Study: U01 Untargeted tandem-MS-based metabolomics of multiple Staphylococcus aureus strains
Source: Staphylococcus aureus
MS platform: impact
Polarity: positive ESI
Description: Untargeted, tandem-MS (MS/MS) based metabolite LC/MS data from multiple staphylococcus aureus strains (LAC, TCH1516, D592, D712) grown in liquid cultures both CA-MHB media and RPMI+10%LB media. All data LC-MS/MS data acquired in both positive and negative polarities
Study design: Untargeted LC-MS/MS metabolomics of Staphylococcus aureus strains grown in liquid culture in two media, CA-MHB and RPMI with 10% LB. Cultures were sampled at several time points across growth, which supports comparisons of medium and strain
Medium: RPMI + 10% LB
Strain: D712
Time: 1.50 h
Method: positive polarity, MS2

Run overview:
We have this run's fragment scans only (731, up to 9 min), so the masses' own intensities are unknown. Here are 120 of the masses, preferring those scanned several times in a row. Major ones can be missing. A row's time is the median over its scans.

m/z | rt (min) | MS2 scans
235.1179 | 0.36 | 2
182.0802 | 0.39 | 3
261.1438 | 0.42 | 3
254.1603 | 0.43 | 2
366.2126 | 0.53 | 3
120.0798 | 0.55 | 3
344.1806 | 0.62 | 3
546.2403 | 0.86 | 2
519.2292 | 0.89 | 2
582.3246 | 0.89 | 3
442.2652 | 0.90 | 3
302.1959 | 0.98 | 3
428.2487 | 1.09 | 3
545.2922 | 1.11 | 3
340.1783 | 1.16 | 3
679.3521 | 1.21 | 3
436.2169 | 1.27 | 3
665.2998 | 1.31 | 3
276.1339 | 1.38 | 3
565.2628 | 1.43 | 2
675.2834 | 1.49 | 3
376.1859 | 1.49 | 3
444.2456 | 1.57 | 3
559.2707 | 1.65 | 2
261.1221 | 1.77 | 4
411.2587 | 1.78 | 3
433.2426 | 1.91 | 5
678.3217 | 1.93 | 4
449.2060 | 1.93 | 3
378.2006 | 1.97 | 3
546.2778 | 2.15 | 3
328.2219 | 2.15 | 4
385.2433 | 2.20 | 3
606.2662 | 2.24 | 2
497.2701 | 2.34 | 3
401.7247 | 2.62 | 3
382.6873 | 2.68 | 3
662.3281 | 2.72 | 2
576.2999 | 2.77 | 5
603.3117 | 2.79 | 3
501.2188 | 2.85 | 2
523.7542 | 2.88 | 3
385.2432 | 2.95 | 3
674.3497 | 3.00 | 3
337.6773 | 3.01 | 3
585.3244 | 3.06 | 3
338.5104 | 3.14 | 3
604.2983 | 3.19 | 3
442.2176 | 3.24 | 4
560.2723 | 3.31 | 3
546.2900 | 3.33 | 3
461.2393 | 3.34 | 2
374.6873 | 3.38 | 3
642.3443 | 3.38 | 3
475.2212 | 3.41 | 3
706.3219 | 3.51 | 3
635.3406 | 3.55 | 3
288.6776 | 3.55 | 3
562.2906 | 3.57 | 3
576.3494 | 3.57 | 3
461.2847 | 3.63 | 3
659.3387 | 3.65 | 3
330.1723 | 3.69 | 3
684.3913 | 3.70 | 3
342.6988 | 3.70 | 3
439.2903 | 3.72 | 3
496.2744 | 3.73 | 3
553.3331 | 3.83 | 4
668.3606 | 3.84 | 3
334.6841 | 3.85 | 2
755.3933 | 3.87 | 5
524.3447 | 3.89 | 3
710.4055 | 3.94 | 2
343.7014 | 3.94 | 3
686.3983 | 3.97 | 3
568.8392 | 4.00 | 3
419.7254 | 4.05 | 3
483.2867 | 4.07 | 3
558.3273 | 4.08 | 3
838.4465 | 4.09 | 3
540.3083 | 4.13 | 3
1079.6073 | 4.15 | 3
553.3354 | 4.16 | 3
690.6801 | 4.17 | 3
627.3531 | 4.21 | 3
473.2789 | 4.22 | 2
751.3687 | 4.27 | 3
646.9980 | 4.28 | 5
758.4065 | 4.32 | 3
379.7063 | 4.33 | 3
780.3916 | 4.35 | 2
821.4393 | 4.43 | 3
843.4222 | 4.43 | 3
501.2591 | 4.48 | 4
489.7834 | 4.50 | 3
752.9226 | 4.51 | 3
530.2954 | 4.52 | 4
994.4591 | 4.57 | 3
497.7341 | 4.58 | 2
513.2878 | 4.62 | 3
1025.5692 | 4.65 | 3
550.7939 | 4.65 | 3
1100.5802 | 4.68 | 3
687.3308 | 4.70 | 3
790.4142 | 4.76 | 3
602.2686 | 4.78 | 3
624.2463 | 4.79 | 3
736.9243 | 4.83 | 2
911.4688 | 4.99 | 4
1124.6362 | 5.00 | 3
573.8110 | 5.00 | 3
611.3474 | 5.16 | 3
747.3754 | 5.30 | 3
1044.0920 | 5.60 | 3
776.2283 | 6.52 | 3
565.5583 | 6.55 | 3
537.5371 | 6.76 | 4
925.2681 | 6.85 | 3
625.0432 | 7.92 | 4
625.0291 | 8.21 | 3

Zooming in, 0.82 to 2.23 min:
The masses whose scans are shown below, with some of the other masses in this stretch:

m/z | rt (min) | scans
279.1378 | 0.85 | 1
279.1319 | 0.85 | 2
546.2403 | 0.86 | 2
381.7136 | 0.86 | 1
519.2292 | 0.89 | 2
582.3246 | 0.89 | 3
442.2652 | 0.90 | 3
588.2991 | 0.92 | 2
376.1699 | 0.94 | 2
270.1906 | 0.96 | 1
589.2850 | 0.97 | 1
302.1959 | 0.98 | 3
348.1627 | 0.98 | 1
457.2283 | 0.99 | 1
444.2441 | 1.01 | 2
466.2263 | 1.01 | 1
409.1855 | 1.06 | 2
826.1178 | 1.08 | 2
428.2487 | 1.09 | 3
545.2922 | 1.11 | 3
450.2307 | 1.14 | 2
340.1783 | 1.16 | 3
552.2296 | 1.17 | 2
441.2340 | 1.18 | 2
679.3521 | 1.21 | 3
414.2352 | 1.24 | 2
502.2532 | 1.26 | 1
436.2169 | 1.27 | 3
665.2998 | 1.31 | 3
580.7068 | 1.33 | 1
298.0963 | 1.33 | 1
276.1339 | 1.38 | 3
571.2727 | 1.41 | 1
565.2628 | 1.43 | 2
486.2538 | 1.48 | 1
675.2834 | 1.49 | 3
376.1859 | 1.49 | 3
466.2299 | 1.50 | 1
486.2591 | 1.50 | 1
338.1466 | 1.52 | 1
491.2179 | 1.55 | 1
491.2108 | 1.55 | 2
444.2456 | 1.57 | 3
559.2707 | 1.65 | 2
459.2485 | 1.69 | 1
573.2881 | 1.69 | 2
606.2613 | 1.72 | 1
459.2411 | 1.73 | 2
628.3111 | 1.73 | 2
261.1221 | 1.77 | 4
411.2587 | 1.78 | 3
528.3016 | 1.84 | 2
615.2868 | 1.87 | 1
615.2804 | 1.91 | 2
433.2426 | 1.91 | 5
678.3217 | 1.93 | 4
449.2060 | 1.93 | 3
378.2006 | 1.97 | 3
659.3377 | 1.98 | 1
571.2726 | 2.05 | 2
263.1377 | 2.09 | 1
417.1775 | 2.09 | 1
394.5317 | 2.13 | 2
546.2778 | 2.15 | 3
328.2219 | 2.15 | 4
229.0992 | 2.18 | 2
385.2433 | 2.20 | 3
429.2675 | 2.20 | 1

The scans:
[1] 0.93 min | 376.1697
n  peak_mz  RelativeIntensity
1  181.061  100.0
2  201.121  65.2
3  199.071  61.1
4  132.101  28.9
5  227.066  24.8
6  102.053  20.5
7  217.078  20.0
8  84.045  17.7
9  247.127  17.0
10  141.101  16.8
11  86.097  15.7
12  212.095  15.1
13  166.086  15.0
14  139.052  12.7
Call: Tentatively Glu-Asp-Leu, CC(C)CC(NC(=O)C(CC(=O)O)NC(=O)C(N)CCC(=O)O)C(=O)O or a related isomer (C15H25N3O8, [M+H]+). (p = 0.50). Class: Polypeptides.
Fragment ions:
84.045 C4H6NO+
102.053 C4H8NO2+
132.101 C6H14NO2+
141.101 C7H13N2O+
166.086 C9H12NO2+
181.061 C8H9N2O3+
199.071 C8H11N2O4+
201.121 C9H17N2O3+
227.066 C9H11N2O5+
247.127 C10H19N2O5+
Chance of each structure for C15H25N3O8 [M+H]+:
18% Glu-Asp-Leu, CC(C)CC(NC(=O)C(CC(=O)O)NC(=O)C(N)CCC(=O)O)C(=O)O
8% Glu-Asp-Ile, CCC(C)C(NC(=O)C(CC(=O)O)NC(=O)C(N)CCC(=O)O)C(=O)O
74% not listed

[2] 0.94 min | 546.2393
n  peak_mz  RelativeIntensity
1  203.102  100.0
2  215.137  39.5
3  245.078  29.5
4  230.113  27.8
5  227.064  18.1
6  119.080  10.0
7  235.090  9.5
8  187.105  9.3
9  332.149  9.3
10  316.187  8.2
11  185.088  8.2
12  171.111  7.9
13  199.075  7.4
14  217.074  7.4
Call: Ion C22H36N5O11+, likely [M+H]+ of C22H35N5O11; structure open. (p = 0.83).
Fragment ions:
171.111 C8H15N2O2+
199.075 C13H11O2+
203.102 C8H15N2O4+
215.137 C10H19N2O3+
217.074 C15H9N2+
227.064 C9H11N2O5+
230.113 C9H16N3O4+
235.090 C8H15N2O6+
245.078 C14H13O4+
332.149 C18H22NO5+
Chance of each structure for C22H35N5O11 [M+H]+:
13% CC(C)C(NC(=O)C(CCC(=O)O)NC(=O)C(N)CC(=O)O)C(=O)N1CCCC1C(=O)NC(CO)C(=O)O (in silico)
4% CC(C)C(NC(=O)C(CC(=O)O)NC(=O)C(N)CCC(=O)O)C(=O)N1CCCC1C(=O)NC(CO)C(=O)O (in silico)
83% not listed

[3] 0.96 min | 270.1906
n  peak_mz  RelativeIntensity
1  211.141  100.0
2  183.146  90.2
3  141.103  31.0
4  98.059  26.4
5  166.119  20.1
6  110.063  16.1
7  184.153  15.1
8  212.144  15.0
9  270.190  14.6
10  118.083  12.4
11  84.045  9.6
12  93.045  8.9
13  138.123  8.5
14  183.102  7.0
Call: Tentatively cyclo(L-Leu-Arg), CC(C)CC1NC(=O)C(CCCNC(=N)N)NC1=O or a related isomer (C12H23N5O2, [M+H]+). (p = 0.59). Class: Carboxylic acids and derivatives.
Fragment ions:
84.045 C4H6NO+
93.045 C5H5N2+
98.059 C5H8NO+
141.103 C7H13N2O+
184.153 C8H18N5+
270.190 C12H24N5O2+ (precursor)

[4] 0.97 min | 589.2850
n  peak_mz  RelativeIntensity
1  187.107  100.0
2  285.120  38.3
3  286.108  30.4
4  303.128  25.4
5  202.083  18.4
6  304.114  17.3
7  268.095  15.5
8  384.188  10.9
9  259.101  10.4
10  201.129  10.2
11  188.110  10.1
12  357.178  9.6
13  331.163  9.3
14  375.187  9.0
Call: Ion formula probably C24H41N6O11+. (p = 0.55).
Fragment ions:
187.107 C8H15N2O3+
268.095 C16H14NO3+
331.163 C18H23N2O4+
357.178 C15H25N4O6+

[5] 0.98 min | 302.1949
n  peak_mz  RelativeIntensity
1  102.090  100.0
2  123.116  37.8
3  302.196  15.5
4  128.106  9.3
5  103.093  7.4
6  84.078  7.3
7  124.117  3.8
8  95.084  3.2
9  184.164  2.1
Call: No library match. Tentative formulas, best first: C15H28NO5+, score 0.45.

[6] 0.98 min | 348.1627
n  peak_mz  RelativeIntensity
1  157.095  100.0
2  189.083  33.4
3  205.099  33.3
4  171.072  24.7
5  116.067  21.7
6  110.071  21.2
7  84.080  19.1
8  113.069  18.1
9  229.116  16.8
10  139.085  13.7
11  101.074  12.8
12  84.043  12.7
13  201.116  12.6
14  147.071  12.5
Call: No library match. No formula scored well. Fragments with one fitting formula: 84.080 C5H10N+. Often a marker: 84.080 (lysine or pipecolate immonium); isomers are possible.

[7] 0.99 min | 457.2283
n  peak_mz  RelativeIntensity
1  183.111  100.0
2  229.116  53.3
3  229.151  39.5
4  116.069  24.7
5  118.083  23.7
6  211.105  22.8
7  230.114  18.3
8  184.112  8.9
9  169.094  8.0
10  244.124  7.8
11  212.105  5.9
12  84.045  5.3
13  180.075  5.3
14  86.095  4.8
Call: Ion formula probably C20H33N4O8+. (p = 0.58).
Fragment ions:
86.095 C5H12N+
180.075 C8H10N3O2+
183.111 C9H15N2O2+
211.105 C10H15N2O3+
212.105 C14H14NO+
229.116 C10H17N2O4+

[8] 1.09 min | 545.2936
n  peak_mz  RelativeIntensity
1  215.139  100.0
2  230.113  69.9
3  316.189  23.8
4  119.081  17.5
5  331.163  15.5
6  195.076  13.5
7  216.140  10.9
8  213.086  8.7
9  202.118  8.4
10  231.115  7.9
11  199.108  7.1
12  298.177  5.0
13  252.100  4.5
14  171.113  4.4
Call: Ion C23H41N6O9+, likely [M+H]+ of C23H40N6O9; structure open. (p = 0.99).
Fragment ions:
119.081 C4H11N2O2+
195.076 C9H11N2O3+
199.108 C9H15N2O3+
202.118 C8H16N3O3+
215.139 C10H19N2O3+
230.113 C9H16N3O4+
252.100 C16H14NO2+
316.189 C19H26NO3+
Chance of each structure for C23H40N6O9 [M+H]+:
22% CC(C)C(NC(=O)C1CCCN1C(=O)C(NC(=O)C(CCC(N)=O)NC(=O)C(N)C(C)O)C(C)O)C(=O)O (in silico)
78% not listed

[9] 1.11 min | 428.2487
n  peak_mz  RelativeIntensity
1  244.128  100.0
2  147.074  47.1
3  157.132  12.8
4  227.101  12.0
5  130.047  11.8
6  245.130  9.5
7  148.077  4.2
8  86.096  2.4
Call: Ion C19H34N5O6+, likely [M+H]+ of C19H33N5O6; structure open. (p = 1.00). Class: Polypeptides.
Fragment ions:
157.132 C8H17N2O+
227.101 C10H15N2O4+
244.128 C10H18N3O4+
Chance of each structure for C19H33N5O6 [M+H]+:
13% CCC(C)C(NC(=O)C(C)N)C(=O)N1CCCC1C(=O)NC(CCC(N)=O)C(=O)O (in silico)
8% CC(C)CC(NC(=O)C(C)N)C(=O)N1CCCC1C(=O)NC(CCC(N)=O)C(=O)O (in silico)
79% not listed

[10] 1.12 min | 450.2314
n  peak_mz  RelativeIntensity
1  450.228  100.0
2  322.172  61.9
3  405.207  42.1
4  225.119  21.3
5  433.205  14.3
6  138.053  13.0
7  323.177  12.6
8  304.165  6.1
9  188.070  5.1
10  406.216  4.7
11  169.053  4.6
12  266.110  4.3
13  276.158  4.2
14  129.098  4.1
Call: Elutes with scan 9, and the two masses fit one molecule, C19H33N5O6, as [M+H]+ there and [M+Na]+ here. That would make the ion C19H33N5NaO6+.
Fragment ions:
188.070 C11H10NO2+
304.165 C16H22N3O3+
405.207 C18H30N4NaO5+
433.205 C19H30N4NaO6+
450.228 C19H33N5NaO6+ (precursor)
Chance of each structure for C19H33N5O6 [M+Na]+:
14% CC(C)CC(NC(=O)C(C)N)C(=O)N1CCCC1C(=O)NC(CCC(N)=O)C(=O)O (in silico)
5% CCC(C)C(NC(=O)C(C)N)C(=O)N1CCCC1C(=O)NC(CCC(N)=O)C(=O)O (in silico)
81% not listed

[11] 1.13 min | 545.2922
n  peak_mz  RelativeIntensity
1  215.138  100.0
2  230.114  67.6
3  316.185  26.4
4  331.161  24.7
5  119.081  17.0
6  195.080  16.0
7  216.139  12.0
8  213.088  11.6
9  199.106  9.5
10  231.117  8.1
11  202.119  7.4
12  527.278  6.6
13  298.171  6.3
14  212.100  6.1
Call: Ion C23H41N6O9+, likely [M+H]+ of C23H40N6O9; structure open. (p = 0.99). Class: Carboxylic acids and derivatives.
Fragment ions:
119.081 C4H11N2O2+
195.080 C14H11O+
199.106 C9H15N2O3+
215.138 C10H19N2O3+
298.171 C9H24N5O6+
316.185 C14H26N3O5+
331.161 C13H23N4O6+
527.278 C23H39N6O8+
Chance of each structure for C23H40N6O9 [M+H]+:
22% CC(C)C(NC(=O)C1CCCN1C(=O)C(NC(=O)C(CCC(N)=O)NC(=O)C(N)C(C)O)C(C)O)C(=O)O (in silico)
78% not listed

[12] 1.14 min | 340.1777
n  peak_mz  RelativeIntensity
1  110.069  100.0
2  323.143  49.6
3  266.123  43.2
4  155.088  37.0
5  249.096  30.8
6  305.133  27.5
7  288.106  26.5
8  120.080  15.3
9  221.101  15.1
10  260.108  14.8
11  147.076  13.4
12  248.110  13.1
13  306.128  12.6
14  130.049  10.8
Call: Reads as metal adduct ion. (p = 0.62)

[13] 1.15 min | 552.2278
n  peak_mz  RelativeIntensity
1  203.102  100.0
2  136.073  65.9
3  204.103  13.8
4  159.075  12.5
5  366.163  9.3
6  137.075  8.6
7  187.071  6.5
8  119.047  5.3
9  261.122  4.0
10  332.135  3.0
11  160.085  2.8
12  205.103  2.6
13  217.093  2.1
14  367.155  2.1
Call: Tentatively CC(NC(=O)C(N)CC(=O)O)C(=O)NC(Cc1ccc(O)cc1)C(=O)N1CCCC1C(=O)NC(CO)C(=O)O or a related isomer (C24H33N5O10, [M+H]+). (p = 0.54).
Fragment ions:
159.075 C6H11N2O3+
187.071 C7H11N2O4+
203.102 C8H15N2O4+

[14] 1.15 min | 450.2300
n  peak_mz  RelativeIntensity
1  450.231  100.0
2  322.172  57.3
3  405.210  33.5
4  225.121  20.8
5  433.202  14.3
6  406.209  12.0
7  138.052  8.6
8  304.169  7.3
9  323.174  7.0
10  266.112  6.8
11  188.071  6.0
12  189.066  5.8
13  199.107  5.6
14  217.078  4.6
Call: Elutes with scan 9, and together they fit one molecule, C19H33N5O6, as [M+H]+ there and [M+Na]+ here. That would make the ion C19H33N5NaO6+.
Fragment ions:
138.052 C5H9NNaO2+
188.071 C11H10NO2+
217.078 C6H14N2NaO5+
304.169 C12H27NNaO6+
405.210 C18H30N4NaO5+
433.202 C19H30N4NaO6+
450.231 C19H33N5NaO6+ (precursor)
Chance of each structure for C19H33N5O6 [M+Na]+:
12% CC(C)CC(NC(=O)C(C)N)C(=O)N1CCCC1C(=O)NC(CCC(N)=O)C(=O)O (in silico)
4% CCC(C)C(NC(=O)C(C)N)C(=O)N1CCCC1C(=O)NC(CCC(N)=O)C(=O)O (in silico)
84% not listed

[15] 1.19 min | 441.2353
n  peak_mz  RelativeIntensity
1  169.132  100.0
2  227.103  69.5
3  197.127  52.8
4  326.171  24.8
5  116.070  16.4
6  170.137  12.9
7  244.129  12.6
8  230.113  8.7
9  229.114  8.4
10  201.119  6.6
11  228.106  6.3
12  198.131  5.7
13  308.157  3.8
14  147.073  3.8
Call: Ion C20H33N4O7+, likely [M+H]+ of C20H32N4O7; structure open. (p = 0.98). Class: Polypeptides.
Fragment ions:
116.070 C5H10NO2+
169.132 C9H17N2O+
197.127 C10H17N2O2+
227.103 C10H15N2O4+
229.114 C5H17N4O6+
230.113 C9H16N3O4+
326.171 C15H24N3O5+
Chance of each structure for C20H32N4O7 [M+H]+:
22% CC(C)C(NC(=O)C1CCCN1)C(=O)NC(CCC(=O)O)C(=O)N1CCCC1C(=O)O (in silico)
78% not listed

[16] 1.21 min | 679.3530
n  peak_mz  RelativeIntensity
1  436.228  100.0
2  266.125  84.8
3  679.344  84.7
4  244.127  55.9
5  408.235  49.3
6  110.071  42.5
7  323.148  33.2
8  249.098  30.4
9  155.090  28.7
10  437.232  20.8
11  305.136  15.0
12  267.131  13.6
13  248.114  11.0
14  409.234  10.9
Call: Ion C29H47N10O9+, likely [M+H]+ of C29H46N10O9; structure open. (p = 0.97). Class: Polypeptides.
Fragment ions:
110.071 C5H8N3+
679.344 C29H47N10O9+ (precursor)
Chance of each structure for C29H46N10O9 [M+H]+:
46% CC(C)CC(NC(=O)CNC(=O)C(CCC(N)=O)NC(=O)C(N)Cc1cnc[nH]1)C(=O)N1CCCC1C(=O)NC(CCC(N)=O)C(=O)O
5% CCC(C)C(NC(=O)CNC(=O)C(CCC(N)=O)NC(=O)C(N)Cc1cnc[nH]1)C(=O)N1CCCC1C(=O)NC(CCC(N)=O)C(=O)O (in silico)
49% not listed

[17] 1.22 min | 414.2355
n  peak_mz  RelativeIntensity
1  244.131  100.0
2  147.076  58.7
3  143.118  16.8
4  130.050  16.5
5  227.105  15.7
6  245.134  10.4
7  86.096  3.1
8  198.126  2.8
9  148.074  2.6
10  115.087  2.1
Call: Ion C18H32N5O6+, likely [M+H]+ of C18H31N5O6; structure open. (p = 1.00).
Fragment ions:
130.050 C5H8NO3+
143.118 C7H15N2O+
147.076 C5H11N2O3+
227.105 C15H15O2+
244.131 C15H18NO2+
Chance of each structure for C18H31N5O6 [M+H]+:
11% CCC(C)C(NC(=O)CN)C(=O)N1CCCC1C(=O)NC(CCC(N)=O)C(=O)O (in silico)
5% CC(C)CC(NC(=O)CN)C(=O)N1CCCC1C(=O)NC(CCC(N)=O)C(=O)O (in silico)
84% not listed

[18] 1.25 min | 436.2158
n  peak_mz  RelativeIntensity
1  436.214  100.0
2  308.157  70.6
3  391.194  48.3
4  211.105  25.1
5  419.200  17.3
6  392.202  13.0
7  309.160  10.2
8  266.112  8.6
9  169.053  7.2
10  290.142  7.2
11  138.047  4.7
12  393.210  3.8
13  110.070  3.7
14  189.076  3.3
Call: Elutes with scan 17, and the two masses fit one molecule, C18H31N5O6, as [M+H]+ there and [M+Na]+ here. That would make the ion C18H31N5NaO6+.
Fragment ions:
189.076 C9H9N4O+
391.194 C17H28N4NaO5+
393.210 C17H30N4NaO5+
436.214 C18H31N5NaO6+ (precursor)

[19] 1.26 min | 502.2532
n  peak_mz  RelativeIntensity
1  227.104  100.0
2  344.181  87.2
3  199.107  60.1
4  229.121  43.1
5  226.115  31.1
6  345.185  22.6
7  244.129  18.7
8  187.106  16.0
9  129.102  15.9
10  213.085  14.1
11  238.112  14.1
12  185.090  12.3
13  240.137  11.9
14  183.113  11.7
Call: Ion C21H36N5O9+, likely [M+H]+ of C21H35N5O9; structure open. (p = 0.84).
Fragment ions:
129.102 C6H13N2O+
183.113 C9H15N2O2+
187.106 C8H15N2O3+
199.107 C9H15N2O3+
213.085 C9H13N2O4+
229.121 C15H17O2+
238.112 C6H16N5O5+
240.137 C16H18NO+
Chance of each structure for C21H35N5O9 [M+H]+:
10% CC(N)C(=O)NC(CO)C(=O)N1CCCC1C(=O)NC(CCC(=O)O)C(=O)NC(C(=O)O)C(C)C (in silico)
90% not listed

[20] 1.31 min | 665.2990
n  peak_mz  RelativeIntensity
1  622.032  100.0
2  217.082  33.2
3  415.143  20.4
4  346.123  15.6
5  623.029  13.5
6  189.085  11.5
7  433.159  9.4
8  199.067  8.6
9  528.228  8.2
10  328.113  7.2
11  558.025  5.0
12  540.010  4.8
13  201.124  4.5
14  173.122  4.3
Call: Ion C26H45N6O14+, likely [M+H]+ of C26H44N6O14; structure open. Some main peaks are unassigned, so the spectrum may be mixed.

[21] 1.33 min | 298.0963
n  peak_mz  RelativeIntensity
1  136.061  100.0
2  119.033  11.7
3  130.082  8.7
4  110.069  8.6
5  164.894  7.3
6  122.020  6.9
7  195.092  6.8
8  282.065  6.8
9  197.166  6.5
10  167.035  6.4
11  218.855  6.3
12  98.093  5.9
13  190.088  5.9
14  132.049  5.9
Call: Ion C11H16N5O3S+, likely [M+H]+ of C11H15N5O3S; structure open. A better scan would help confirm this. (p = 0.80).
Fragment ions:
119.033 C5H3N4+
136.061 C5H6N5+
195.092 C10H15N2S+
282.065 C10H12N5O3S+
Chance of each structure for C11H15N5O3S [M+H]+:
8% 5'-methylthioadenosine, CSCC1OC(n2cnc3c(N)ncnc32)C(O)C1O
4% CSC1C(O)C(CO)OC1n1cnc2c(N)ncnc21
88% not listed

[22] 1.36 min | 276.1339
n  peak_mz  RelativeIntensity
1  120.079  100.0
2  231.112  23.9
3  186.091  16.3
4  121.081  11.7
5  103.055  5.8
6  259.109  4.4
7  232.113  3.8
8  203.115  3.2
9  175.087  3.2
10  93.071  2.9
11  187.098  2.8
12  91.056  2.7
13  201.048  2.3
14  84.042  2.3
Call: Tentatively Cyclo(S-Phe-S-Gln), NC(=O)CCC1NC(=O)C(Cc2ccccc2)NC1=O or a related isomer (C14H17N3O3, [M+H]+). (p = 0.65). Class: Carboxylic acids and derivatives.
Fragment ions:
120.079 C8H10N+
186.091 C12H12NO+
231.112 C13H15N2O2+

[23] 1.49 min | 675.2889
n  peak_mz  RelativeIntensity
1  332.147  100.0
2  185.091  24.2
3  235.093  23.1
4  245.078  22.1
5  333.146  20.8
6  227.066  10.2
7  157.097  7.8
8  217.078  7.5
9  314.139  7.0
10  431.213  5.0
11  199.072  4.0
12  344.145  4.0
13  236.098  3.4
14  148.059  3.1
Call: Ion C27H43N6O14+, likely [M+H]+ of C27H42N6O14; structure open. (p = 0.99). Class: Polypeptides.
Fragment ions:
157.097 C7H13N2O2+
185.091 C8H13N2O3+
199.072 C9H7N6+

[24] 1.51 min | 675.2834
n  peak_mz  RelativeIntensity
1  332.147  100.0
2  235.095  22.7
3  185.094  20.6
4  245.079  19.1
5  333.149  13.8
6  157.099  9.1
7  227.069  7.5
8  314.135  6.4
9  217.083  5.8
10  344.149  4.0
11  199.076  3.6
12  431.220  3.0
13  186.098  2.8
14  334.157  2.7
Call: Ion C27H43N6O14+, likely [M+H]+ of C27H42N6O14; structure open. (p = 0.99). Class: Polypeptides.
Fragment ions:
157.099 C12H13+
185.094 C13H13O+
227.069 C14H11O3+

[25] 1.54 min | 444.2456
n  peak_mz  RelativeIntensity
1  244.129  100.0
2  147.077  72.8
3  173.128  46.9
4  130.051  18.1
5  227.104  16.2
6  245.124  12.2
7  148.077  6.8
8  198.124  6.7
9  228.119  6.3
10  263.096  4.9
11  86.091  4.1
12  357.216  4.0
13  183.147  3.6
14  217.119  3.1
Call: Ion C19H34N5O7+, likely [M+H]+ of C19H33N5O7; structure open. (p = 0.95).
Fragment ions:
147.077 C5H11N2O3+
173.128 C8H17N2O2+
227.104 C15H15O2+
228.119 C6H18N3O6+
263.096 C8H15N4O6+
Chance of each structure for C19H33N5O7 [M+H]+:
13% CCC(C)C(NC(=O)C(N)CO)C(=O)N1CCCC1C(=O)NC(CCC(N)=O)C(=O)O (in silico)
6% CC(C)CC(NC(=O)C(N)CO)C(=O)N1CCCC1C(=O)NC(CCC(N)=O)C(=O)O (in silico)
81% not listed

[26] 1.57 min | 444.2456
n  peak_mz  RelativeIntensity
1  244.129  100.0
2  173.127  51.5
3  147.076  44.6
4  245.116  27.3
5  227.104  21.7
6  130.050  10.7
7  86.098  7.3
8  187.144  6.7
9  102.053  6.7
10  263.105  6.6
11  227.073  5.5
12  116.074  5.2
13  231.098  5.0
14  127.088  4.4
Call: Ion C19H34N5O7+, likely [M+H]+ of C19H33N5O7; structure open. (p = 0.94).
Fragment ions:
130.050 C5H8NO3+
147.076 C5H11N2O3+
173.127 C8H17N2O2+
187.144 C9H19N2O2+
231.098 C9H15N2O5+

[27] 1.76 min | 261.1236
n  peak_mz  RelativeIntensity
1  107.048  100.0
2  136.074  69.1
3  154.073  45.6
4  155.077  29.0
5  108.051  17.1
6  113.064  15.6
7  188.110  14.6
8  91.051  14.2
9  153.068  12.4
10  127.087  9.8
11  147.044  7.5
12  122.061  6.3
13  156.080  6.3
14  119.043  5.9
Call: Formula C14H16N2O3, ion [M+H]+. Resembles cyclo(tyrosyl-prolyl) (O=C1NC(Cc2ccc(O)cc2)C(=O)N2CCCC12) but not peak for peak; possibly an isomer.
Fragment ions:
107.048 C7H7O+
119.043 C3H7N2O3+
122.061 C7H8NO+
127.087 C6H11N2O+
136.074 C8H10NO+
147.044 C9H7O2+
153.068 C12H9+

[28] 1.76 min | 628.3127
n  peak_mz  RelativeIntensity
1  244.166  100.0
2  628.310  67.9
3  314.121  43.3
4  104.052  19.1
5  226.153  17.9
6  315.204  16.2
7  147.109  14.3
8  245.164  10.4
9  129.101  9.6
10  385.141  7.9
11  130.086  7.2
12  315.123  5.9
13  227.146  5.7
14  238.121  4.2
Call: Ion C27H46N7O8S+, likely [M+H]+ of C27H45N7O8S; structure open. (p = 0.93). Class: Polypeptides.
Fragment ions:
104.052 C4H10NS+
129.101 C6H13N2O+
130.086 C6H12NO2+
226.153 C11H20N3O2+
245.164 C15H21N2O+
628.310 C27H46N7O8S+ (precursor)
Chance of each structure for C27H45N7O8S [M+H]+:
20% CSCCC(NC(=O)C(C)NC(=O)C1CCC(=O)N1)C(=O)NC(C)C(=O)N1CCCC1C(=O)NC(CCCCN)C(=O)O (in silico)
80% not listed

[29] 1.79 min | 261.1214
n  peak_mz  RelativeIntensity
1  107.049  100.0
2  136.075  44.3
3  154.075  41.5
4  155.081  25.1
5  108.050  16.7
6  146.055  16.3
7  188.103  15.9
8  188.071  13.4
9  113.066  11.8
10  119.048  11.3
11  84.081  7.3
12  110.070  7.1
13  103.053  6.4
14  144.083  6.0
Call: [M+H]+ of C14H16N2O3: cyclo(tyrosyl-prolyl), O=C1NC(Cc2ccc(O)cc2)C(=O)N2CCCC12, or an isomer much like it. (p = 0.95). Class: Carboxylic acids and derivatives.
Fragment ions:
84.081 C5H10N+
103.053 C8H7+
107.049 C7H7O+
119.048 C8H7O+
136.075 C8H10NO+
155.081 C7H11N2O2+
188.071 C11H10NO2+

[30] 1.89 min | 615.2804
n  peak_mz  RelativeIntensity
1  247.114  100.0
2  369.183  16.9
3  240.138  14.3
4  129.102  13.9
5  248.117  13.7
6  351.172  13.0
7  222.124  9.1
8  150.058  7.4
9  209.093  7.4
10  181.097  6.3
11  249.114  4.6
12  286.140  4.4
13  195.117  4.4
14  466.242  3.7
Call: Ion C26H43N6O9S+, likely [M+H]+ of C26H42N6O9S; structure open. (p = 0.90).
Fragment ions:
129.102 C6H13N2O+
150.058 C5H12NO2S+
181.097 C9H13N2O2+
195.117 C15H15+
Chance of each structure for C26H42N6O9S [M+H]+:
21% CSCCC(NC(=O)C1CCCN1C(=O)C(CCC(=O)O)NC(=O)C(CCCCN)NC(=O)C1CCC(=O)N1)C(=O)O (in silico)
79% not listed

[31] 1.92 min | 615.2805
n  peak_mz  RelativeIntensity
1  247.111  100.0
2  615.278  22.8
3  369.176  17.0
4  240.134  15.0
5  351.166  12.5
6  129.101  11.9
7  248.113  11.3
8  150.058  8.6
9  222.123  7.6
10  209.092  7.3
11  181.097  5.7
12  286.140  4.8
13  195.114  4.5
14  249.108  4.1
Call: Ion C26H43N6O9S+, likely [M+H]+ of C26H42N6O9S; structure open. (p = 0.94). Class: Polypeptides.
Fragment ions:
129.101 C6H13N2O+
150.058 C5H12NO2S+
181.097 C9H13N2O2+
209.092 C10H13N2O3+
222.123 C11H16N3O2+
615.278 C26H43N6O9S+ (precursor)
Chance of each structure for C26H42N6O9S [M+H]+:
23% CSCCC(NC(=O)C1CCCN1C(=O)C(CCC(=O)O)NC(=O)C(CCCCN)NC(=O)C1CCC(=O)N1)C(=O)O (in silico)
77% not listed

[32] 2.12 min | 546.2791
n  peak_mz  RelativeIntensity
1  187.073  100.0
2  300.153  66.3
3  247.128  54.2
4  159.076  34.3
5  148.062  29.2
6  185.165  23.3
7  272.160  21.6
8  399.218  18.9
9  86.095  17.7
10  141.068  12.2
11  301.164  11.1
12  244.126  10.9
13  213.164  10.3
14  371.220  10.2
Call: Ion C23H40N5O10+, likely [M+H]+ of C23H39N5O10; structure open. (p = 0.98).
Fragment ions:
86.095 C5H12N+
141.068 C11H9+
159.076 C6H11N2O3+
185.165 C10H21N2O+
213.164 C16H21+
244.126 C10H18N3O4+
247.128 C10H19N2O5+
272.160 C12H22N3O4+
300.153 C13H22N3O5+
301.164 C15H25O6+
399.218 C17H35O10+

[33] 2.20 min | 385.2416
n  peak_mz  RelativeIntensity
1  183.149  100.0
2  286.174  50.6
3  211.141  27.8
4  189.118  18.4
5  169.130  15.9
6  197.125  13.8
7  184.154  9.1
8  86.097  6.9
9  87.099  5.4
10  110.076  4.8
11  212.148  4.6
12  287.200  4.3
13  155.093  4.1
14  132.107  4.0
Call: Ion C18H33N4O5+, likely [M+H]+ of C18H32N4O5; structure open. (p = 0.96). Class: Polypeptides.
Fragment ions:
86.097 C5H12N+
183.149 C10H19N2O+
211.141 C11H19N2O2+
286.174 C13H24N3O4+
Chance of each structure for C18H32N4O5 [M+H]+:
17% CC(C)CC(NC(=O)C1CCCN1C(=O)C(N)C(C)C)C(=O)NCC(=O)O (in silico)
5% CCC(C)C(NC(=O)C1CCCN1C(=O)C(N)C(C)C)C(=O)NCC(=O)O (in silico)
78% not listed

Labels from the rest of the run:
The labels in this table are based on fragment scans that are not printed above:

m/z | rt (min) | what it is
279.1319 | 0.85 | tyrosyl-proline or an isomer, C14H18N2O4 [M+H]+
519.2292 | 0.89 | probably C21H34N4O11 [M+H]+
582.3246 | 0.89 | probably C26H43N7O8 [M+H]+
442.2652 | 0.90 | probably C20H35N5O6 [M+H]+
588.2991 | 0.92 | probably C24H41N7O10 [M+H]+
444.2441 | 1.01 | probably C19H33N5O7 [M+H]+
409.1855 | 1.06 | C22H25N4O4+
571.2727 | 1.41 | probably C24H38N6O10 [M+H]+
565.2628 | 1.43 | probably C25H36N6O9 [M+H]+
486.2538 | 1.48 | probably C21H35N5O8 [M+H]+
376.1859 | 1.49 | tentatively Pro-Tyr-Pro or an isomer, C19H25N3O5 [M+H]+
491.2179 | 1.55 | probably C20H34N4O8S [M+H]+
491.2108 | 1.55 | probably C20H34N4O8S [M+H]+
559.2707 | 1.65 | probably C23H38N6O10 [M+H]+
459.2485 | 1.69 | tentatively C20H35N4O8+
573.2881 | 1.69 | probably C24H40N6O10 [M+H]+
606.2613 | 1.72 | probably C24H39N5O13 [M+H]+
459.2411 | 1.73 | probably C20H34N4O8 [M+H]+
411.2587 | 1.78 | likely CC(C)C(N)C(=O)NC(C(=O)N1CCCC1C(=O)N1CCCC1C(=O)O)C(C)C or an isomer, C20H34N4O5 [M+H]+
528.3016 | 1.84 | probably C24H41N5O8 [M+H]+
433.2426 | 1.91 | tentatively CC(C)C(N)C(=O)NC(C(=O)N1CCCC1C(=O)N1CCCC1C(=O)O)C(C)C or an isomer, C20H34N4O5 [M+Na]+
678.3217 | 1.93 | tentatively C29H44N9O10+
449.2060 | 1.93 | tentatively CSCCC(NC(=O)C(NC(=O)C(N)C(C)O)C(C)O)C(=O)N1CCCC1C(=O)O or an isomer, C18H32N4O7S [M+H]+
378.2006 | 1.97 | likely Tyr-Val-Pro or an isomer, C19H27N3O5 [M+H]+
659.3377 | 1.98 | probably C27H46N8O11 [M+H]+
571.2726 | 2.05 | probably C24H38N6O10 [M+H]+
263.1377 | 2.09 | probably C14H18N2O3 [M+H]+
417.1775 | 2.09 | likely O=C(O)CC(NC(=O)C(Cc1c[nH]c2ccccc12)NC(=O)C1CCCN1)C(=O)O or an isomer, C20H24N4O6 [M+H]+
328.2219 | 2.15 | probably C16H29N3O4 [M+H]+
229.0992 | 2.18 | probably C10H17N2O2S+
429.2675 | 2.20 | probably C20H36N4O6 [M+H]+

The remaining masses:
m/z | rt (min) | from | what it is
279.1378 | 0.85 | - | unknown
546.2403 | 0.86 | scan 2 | probably C22H35N5O11 [M+H]+
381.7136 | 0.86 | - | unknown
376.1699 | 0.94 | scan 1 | tentatively Glu-Asp-Leu or an isomer, C15H25N3O8 [M+H]+
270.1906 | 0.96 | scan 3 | tentatively cyclo(L-Leu-Arg) or an isomer, C12H23N5O2 [M+H]+
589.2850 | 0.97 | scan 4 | tentatively C24H41N6O11+
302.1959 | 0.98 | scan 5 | unknown
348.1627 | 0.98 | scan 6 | unknown
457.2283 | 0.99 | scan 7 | tentatively C20H33N4O8+
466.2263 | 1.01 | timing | probably [M+Na]+ of the molecule that gives 444.2441 (C19H33N5O7)
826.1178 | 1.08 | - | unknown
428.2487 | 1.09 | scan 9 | probably C19H33N5O6 [M+H]+
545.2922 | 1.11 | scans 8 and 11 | probably C23H40N6O9 [M+H]+
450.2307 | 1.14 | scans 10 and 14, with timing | probably [M+Na]+ of the molecule that gives 428.2487 (C19H33N5O6)
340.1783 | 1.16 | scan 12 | probably a metal adduct ion
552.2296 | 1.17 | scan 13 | tentatively CC(NC(=O)C(N)CC(=O)O)C(=O)NC(Cc1ccc(O)cc1)C(=O)N1CCCC1C(=O)NC(CO)C(=O)O or an isomer, C24H33N5O10 [M+H]+
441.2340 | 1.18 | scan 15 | probably C20H32N4O7 [M+H]+
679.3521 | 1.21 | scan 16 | probably C29H46N10O9 [M+H]+
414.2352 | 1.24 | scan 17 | probably C18H31N5O6 [M+H]+
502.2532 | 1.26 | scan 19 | probably C21H35N5O9 [M+H]+
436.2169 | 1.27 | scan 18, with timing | probably [M+Na]+ of the molecule that gives 414.2352 (C18H31N5O6)
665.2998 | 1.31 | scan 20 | probably C26H44N6O14 [M+H]+ (the spectrum may be mixed)
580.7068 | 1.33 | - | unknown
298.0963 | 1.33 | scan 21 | probably C11H15N5O3S [M+H]+
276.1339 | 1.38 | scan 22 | tentatively Cyclo(S-Phe-S-Gln) or an isomer, C14H17N3O3 [M+H]+
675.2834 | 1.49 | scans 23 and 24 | probably C27H42N6O14 [M+H]+
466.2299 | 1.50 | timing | probably [M+Na]+ of the molecule that gives 444.2456 (C19H33N5O7)
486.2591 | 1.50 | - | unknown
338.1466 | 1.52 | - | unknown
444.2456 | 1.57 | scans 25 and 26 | probably C19H33N5O7 [M+H]+
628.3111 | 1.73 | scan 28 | probably C27H45N7O8S [M+H]+
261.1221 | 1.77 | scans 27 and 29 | cyclo(tyrosyl-prolyl) or an isomer, C14H16N2O3 [M+H]+
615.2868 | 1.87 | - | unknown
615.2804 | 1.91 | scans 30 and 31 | probably C26H42N6O9S [M+H]+
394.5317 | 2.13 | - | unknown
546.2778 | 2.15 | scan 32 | probably C23H39N5O10 [M+H]+
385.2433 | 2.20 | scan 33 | probably C18H32N4O5 [M+H]+

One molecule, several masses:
- At 1.01 min, 2 masses probably come from one molecule, C19H33N5O7: 444.2441 [M+H]+ and 466.2263 [M+Na]+.
- At 1.09 min, 2 masses probably come from one molecule, C19H33N5O6: 428.2487 [M+H]+ and 450.2307 [M+Na]+.
- At 1.24 min, 2 masses probably come from one molecule, C18H31N5O6: 414.2352 [M+H]+ and 436.2169 [M+Na]+.
- At 1.57 min, 2 masses probably come from one molecule, C19H33N5O7: 444.2456 [M+H]+ and 466.2299 [M+Na]+.